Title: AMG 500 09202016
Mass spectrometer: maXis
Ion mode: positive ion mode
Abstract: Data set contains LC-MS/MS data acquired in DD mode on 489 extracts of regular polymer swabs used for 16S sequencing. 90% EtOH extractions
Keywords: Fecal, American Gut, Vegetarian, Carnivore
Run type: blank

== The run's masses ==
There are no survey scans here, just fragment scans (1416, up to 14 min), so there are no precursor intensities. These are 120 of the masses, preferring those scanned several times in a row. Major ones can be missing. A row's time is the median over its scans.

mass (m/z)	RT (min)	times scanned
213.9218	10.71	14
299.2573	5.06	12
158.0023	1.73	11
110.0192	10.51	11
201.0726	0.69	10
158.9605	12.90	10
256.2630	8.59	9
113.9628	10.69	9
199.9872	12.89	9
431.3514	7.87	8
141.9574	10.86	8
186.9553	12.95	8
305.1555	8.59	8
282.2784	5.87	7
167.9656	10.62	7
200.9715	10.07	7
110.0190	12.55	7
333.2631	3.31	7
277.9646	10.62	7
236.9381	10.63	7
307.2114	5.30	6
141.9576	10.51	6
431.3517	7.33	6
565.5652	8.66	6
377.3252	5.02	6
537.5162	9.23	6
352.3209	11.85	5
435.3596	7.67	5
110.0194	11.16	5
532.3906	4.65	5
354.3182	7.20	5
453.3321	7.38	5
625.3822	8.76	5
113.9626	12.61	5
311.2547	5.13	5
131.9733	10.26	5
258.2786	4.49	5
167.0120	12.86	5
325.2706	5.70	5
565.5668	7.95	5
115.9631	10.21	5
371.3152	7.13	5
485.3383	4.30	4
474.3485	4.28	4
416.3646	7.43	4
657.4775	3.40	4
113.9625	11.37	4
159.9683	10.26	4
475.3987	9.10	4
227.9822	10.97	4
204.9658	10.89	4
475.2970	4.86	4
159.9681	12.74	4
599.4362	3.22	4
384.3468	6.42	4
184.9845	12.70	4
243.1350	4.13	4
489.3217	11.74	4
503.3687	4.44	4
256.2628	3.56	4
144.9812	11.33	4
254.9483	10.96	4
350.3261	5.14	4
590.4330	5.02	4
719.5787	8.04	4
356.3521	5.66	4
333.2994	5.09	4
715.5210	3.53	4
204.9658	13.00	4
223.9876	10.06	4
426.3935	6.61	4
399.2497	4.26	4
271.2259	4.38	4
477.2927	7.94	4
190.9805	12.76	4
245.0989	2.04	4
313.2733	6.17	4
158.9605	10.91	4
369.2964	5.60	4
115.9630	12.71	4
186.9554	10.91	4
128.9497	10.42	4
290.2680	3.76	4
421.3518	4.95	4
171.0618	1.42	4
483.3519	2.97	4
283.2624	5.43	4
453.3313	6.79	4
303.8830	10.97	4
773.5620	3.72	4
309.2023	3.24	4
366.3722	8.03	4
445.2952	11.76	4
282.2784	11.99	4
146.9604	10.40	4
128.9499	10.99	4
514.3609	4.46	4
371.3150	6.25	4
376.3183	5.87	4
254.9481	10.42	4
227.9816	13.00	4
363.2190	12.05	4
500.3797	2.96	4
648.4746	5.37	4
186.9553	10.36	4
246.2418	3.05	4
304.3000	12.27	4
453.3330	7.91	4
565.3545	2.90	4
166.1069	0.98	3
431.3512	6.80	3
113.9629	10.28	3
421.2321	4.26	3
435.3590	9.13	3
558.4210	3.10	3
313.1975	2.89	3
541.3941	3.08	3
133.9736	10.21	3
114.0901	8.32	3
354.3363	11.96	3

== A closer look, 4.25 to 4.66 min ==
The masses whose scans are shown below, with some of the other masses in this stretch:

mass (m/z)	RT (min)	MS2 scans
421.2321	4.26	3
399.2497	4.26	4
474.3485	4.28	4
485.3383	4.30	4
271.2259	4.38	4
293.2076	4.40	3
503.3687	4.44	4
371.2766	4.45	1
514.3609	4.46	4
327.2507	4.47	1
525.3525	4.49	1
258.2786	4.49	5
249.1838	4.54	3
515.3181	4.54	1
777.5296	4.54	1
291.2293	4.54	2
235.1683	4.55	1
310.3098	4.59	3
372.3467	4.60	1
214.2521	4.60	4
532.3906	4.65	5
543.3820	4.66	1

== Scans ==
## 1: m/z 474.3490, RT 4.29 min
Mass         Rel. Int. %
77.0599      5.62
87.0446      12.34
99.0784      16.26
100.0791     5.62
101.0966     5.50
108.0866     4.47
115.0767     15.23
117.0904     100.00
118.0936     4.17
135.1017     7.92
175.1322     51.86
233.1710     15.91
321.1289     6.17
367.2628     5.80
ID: By mass alone: 135.1017 C6H15O3+, 101.0966 C6H13O+, 87.0446 C4H7O2+, 77.0599 C3H9O2+. No formula scored well. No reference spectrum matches.

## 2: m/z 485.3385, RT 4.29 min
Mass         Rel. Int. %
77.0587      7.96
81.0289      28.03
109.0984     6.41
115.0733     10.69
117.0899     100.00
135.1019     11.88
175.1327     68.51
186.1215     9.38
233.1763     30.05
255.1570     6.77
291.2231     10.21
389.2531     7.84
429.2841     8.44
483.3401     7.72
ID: By mass alone: 135.1019 C6H15O3+, 77.0587 C3H9O2+. No formula scored well. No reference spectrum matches.

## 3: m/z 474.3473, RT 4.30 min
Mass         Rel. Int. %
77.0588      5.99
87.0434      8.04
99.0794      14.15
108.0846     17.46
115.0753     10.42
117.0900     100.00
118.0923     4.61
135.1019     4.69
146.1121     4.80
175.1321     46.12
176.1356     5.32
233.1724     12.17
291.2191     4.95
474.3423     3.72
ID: By mass alone: 87.0434 C4H7O2+, 77.0588 C3H9O2+. No formula scored well. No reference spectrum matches.

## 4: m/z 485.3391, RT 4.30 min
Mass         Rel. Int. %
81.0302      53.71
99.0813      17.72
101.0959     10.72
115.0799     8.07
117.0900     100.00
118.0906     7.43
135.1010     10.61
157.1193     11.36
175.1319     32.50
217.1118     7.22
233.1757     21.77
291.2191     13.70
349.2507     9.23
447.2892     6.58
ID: By mass alone: 135.1010 C6H15O3+, 99.0813 C6H11O+. No formula scored well. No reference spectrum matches.

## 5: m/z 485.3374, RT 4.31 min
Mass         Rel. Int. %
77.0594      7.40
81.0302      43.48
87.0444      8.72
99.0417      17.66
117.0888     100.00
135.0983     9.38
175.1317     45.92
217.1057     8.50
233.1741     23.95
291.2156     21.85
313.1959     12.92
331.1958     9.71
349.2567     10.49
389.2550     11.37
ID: By mass alone: 87.0444 C4H7O2+, 77.0594 C3H9O2+. No formula scored well. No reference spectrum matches.

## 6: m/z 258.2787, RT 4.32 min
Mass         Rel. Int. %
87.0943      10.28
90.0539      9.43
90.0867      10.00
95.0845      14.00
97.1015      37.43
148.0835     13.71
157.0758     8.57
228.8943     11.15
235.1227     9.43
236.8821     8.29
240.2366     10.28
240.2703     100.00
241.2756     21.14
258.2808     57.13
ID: Ion formula C16H36NO+; adduct and structure open.

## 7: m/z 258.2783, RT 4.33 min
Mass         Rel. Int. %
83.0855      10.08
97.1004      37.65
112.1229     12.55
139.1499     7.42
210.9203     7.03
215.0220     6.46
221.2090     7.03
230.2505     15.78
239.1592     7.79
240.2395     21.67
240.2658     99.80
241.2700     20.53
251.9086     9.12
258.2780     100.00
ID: Ion formula C16H36NO+; adduct and structure open.

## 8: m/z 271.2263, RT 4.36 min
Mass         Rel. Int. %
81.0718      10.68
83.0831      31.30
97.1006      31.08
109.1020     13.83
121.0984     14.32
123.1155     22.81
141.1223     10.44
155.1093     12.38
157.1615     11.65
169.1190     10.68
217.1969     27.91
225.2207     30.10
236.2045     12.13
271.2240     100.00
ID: Precursor loses CH2O2 to 225.2207. By mass alone: 109.1020 C8H13+, 97.1006 C7H13+. No formula scored well. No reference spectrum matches.

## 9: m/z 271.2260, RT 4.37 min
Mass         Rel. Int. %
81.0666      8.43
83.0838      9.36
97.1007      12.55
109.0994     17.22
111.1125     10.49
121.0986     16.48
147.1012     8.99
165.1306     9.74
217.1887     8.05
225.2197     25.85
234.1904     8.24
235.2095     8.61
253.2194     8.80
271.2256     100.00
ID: Ion formula C16H31O3+; adduct and structure open.

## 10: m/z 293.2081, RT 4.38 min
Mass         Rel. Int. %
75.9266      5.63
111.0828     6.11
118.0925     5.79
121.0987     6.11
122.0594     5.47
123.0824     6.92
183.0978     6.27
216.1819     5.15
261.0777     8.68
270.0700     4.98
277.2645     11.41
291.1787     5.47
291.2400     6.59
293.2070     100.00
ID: Ion formula C16H30NaO3+; adduct and structure open. This ion alone may not settle the call.

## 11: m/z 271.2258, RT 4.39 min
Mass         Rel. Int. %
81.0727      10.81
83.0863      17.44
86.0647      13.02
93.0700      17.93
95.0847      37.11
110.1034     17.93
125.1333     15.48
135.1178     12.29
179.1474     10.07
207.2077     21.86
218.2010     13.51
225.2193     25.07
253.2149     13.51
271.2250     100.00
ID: Tentative composition C16H31O3+.

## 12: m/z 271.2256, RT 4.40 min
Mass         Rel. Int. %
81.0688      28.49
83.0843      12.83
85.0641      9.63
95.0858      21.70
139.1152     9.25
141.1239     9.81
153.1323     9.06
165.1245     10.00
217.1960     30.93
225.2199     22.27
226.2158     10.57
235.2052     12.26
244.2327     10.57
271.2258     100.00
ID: Ion formula C16H31O3+; adduct and structure open.

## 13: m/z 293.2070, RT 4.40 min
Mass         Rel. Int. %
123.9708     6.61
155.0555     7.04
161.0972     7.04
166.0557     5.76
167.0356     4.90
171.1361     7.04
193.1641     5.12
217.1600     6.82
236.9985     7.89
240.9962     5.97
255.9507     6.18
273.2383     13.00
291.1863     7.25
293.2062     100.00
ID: Tentative composition C16H30NaO3+. This ion alone may not settle the call.

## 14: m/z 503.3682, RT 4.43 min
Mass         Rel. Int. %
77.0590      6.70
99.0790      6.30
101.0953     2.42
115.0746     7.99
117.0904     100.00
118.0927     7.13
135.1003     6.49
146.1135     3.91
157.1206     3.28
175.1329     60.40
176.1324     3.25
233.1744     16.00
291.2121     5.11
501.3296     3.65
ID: By mass alone: 135.1003 C6H15O3+, 77.0590 C3H9O2+. No formula scored well. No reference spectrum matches.

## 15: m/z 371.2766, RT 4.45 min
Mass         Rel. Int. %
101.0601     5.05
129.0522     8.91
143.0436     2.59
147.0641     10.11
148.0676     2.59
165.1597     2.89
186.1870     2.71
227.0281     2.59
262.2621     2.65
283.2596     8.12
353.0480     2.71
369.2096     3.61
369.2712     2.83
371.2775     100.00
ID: Tentative composition C21H39O5+. A better scan would help confirm this.

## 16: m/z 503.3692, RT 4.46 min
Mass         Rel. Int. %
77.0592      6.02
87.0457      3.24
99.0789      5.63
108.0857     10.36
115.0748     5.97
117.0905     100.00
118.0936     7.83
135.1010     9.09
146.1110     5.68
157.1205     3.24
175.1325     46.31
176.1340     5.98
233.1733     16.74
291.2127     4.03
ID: By mass alone: 135.1010 C6H15O3+, 77.0592 C3H9O2+. No formula scored well. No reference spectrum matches.

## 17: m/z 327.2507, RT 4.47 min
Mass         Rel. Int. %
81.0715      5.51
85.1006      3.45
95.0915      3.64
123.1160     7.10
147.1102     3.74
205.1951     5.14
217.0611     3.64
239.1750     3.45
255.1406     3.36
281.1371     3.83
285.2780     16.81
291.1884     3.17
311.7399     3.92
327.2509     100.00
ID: Tentative composition C19H35O4+. A better scan would help confirm this.

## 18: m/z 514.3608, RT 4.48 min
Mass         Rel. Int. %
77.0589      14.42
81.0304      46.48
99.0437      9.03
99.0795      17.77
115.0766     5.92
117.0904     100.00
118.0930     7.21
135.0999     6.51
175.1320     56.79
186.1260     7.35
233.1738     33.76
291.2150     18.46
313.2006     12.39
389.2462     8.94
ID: By mass alone: 77.0589 C3H9O2+. No formula scored well. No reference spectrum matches.

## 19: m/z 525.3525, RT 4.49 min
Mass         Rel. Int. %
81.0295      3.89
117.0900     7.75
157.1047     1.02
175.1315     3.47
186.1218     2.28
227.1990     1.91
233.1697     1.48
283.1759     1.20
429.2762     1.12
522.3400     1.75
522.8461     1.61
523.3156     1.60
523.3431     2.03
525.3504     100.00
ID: No formula scored well. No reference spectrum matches.

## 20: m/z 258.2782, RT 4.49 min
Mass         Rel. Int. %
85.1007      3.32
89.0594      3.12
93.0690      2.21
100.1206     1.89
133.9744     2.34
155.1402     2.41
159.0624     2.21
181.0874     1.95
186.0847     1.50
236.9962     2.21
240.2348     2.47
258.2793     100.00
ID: Ion formula C16H36NO+; adduct and structure open. A better scan would help confirm this.

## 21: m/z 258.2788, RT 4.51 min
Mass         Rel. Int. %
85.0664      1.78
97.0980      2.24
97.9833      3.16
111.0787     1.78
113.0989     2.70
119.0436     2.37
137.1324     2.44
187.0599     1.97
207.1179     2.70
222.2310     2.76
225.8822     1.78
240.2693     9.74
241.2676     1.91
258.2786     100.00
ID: Likely 1-aminohexadecan-2-ol, CCCCCCCCCCCCCCC(O)CN or a close isomer (C16H35NO, [M+H]+).

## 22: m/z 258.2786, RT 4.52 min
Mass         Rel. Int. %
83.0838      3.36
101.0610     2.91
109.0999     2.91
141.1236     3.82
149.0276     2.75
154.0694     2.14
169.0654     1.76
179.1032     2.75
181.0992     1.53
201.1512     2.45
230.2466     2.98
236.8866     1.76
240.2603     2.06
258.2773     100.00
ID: Ion formula C16H36NO+; adduct and structure open. A better scan would help confirm this.

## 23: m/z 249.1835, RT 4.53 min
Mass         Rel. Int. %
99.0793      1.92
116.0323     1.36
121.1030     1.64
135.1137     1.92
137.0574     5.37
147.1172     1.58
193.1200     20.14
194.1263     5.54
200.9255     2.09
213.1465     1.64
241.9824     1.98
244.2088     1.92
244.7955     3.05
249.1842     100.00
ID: Ion formula C16H25O2+; adduct and structure open. A better scan would help confirm this.

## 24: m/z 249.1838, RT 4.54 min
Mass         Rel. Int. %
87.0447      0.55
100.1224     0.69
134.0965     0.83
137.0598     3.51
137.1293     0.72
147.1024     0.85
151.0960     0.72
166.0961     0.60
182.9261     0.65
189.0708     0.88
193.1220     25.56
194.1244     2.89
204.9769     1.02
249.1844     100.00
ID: [M+H]+ of C16H24O2; best candidate, uncertain: 3',5'-Bis(tert-butyl)-4'-hydroxyacetophenone, CC(=O)c1cc(C(C)(C)C)c(O)c(C(C)(C)C)c1. A better scan would help confirm this.
Peak formulas, by exact mass: 137.0598 C8H9O2+; 193.1220 C12H17O2+ loss of C4H8; 249.1844 precursor
Ranked candidates for C16H24O2 [M+H]+: 3',5'-Bis(tert-butyl)-4'-hydroxyacetophenone, CC(=O)c1cc(C(C)(C)C)c(O)c(C(C)(C)C)c1 0.62; none of these 0.38

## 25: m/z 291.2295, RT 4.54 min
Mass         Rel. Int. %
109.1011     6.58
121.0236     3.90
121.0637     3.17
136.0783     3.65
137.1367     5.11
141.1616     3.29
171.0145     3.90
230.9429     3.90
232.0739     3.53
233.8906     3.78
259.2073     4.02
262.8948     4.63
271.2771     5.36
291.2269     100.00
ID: Ion formula C17H32NaO2+; adduct and structure open. This ion alone may not settle the call.

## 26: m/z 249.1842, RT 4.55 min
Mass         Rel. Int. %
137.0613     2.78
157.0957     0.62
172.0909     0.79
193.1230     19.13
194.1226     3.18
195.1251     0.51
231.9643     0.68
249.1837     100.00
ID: [M+H]+ of C16H24O2; best candidate, uncertain: 3',5'-Bis(tert-butyl)-4'-hydroxyacetophenone, CC(=O)c1cc(C(C)(C)C)c(O)c(C(C)(C)C)c1. A better scan would help confirm this.
Peak formulas, by exact mass: 193.1230 C12H17O2+ loss of C4H8; 249.1837 precursor
Ranked candidates for C16H24O2 [M+H]+: 3',5'-Bis(tert-butyl)-4'-hydroxyacetophenone, CC(=O)c1cc(C(C)(C)C)c(O)c(C(C)(C)C)c1 0.62; none of these 0.38

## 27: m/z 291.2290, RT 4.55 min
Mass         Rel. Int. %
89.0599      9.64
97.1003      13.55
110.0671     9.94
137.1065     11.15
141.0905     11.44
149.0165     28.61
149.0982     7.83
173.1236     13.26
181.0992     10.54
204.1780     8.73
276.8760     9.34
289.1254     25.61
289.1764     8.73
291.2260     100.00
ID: By mass alone: 97.1003 C7H13+, 89.0599 C4H9O2+. Often a marker: 89.0599 (polyethylene glycol unit); isomers are possible. No formula scored well. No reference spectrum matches.

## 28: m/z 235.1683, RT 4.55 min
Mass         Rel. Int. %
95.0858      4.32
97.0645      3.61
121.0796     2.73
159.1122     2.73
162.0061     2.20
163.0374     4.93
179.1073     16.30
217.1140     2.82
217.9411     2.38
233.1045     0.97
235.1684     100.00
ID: Tentative composition C15H23O2+.
Peak formulas, by exact mass: 95.0858 C7H11+; 97.0645 C6H9O+; 179.1073 C11H15O2+ loss of C4H8; 235.1684 precursor

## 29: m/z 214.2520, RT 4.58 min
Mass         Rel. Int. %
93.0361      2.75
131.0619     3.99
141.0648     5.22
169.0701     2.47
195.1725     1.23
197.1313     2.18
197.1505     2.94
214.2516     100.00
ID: Tentative composition C14H32N+.

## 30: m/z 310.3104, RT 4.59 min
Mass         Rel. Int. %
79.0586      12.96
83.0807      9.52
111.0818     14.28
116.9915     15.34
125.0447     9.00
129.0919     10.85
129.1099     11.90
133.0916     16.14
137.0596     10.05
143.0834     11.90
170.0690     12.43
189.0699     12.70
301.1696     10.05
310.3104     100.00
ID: Tentative composition C20H40NO+.

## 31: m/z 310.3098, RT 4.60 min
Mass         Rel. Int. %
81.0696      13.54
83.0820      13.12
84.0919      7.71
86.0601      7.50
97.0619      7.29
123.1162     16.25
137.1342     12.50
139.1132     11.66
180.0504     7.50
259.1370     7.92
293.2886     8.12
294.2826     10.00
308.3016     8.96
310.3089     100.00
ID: Tentative composition C20H40NO+.

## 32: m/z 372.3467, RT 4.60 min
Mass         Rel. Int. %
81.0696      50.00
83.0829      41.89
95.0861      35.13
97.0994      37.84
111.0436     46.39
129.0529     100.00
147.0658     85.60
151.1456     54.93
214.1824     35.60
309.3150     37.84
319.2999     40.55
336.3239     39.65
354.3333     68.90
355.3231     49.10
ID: Precursor loses 2 H2O to 336.3239. By mass alone: 95.0861 C7H11+, 81.0696 C6H9+. No formula scored well. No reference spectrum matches.

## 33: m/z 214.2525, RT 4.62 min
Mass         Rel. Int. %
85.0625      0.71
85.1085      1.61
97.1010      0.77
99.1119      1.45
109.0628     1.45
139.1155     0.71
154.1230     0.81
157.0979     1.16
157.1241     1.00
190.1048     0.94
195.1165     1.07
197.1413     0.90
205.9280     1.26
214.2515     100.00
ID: Tentative composition C14H32N+.

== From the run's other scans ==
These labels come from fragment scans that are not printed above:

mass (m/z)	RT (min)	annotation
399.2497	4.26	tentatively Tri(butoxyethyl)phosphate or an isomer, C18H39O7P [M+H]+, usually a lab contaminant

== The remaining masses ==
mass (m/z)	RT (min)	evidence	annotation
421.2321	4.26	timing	probably [M+Na]+ of the molecule that gives 399.2497 (tentatively Tri(butoxyethyl)phosphate or an isomer), usually a lab contaminant
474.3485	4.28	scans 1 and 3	unassigned
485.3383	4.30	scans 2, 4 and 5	unassigned
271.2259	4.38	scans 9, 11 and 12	probably C16H31O3+
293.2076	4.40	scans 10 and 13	probably C16H30NaO3+
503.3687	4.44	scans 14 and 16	unassigned
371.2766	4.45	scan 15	tentatively C21H39O5+
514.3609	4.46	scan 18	unassigned
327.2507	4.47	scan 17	tentatively C19H35O4+
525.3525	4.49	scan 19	unassigned
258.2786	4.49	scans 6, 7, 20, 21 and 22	likely 1-aminohexadecan-2-ol or an isomer, C16H35NO [M+H]+
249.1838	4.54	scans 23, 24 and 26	tentatively 3',5'-Bis(tert-butyl)-4'-hydroxyacetophenone, C16H24O2 [M+H]+, usually a lab contaminant
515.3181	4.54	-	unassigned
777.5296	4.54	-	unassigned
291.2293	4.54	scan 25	probably C17H32NaO2+
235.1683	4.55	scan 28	tentatively C15H23O2+
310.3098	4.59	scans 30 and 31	tentatively C20H40NO+
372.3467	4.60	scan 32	unassigned
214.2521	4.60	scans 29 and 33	tentatively C14H32N+
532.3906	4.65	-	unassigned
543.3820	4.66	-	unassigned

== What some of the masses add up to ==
- At 4.26 min, 2 masses probably come from one molecule, tentatively Tri(butoxyethyl)phosphate or an isomer (C18H39O7P), usually a lab contaminant: 399.2497 [M+H]+ and 421.2321 [M+Na]+.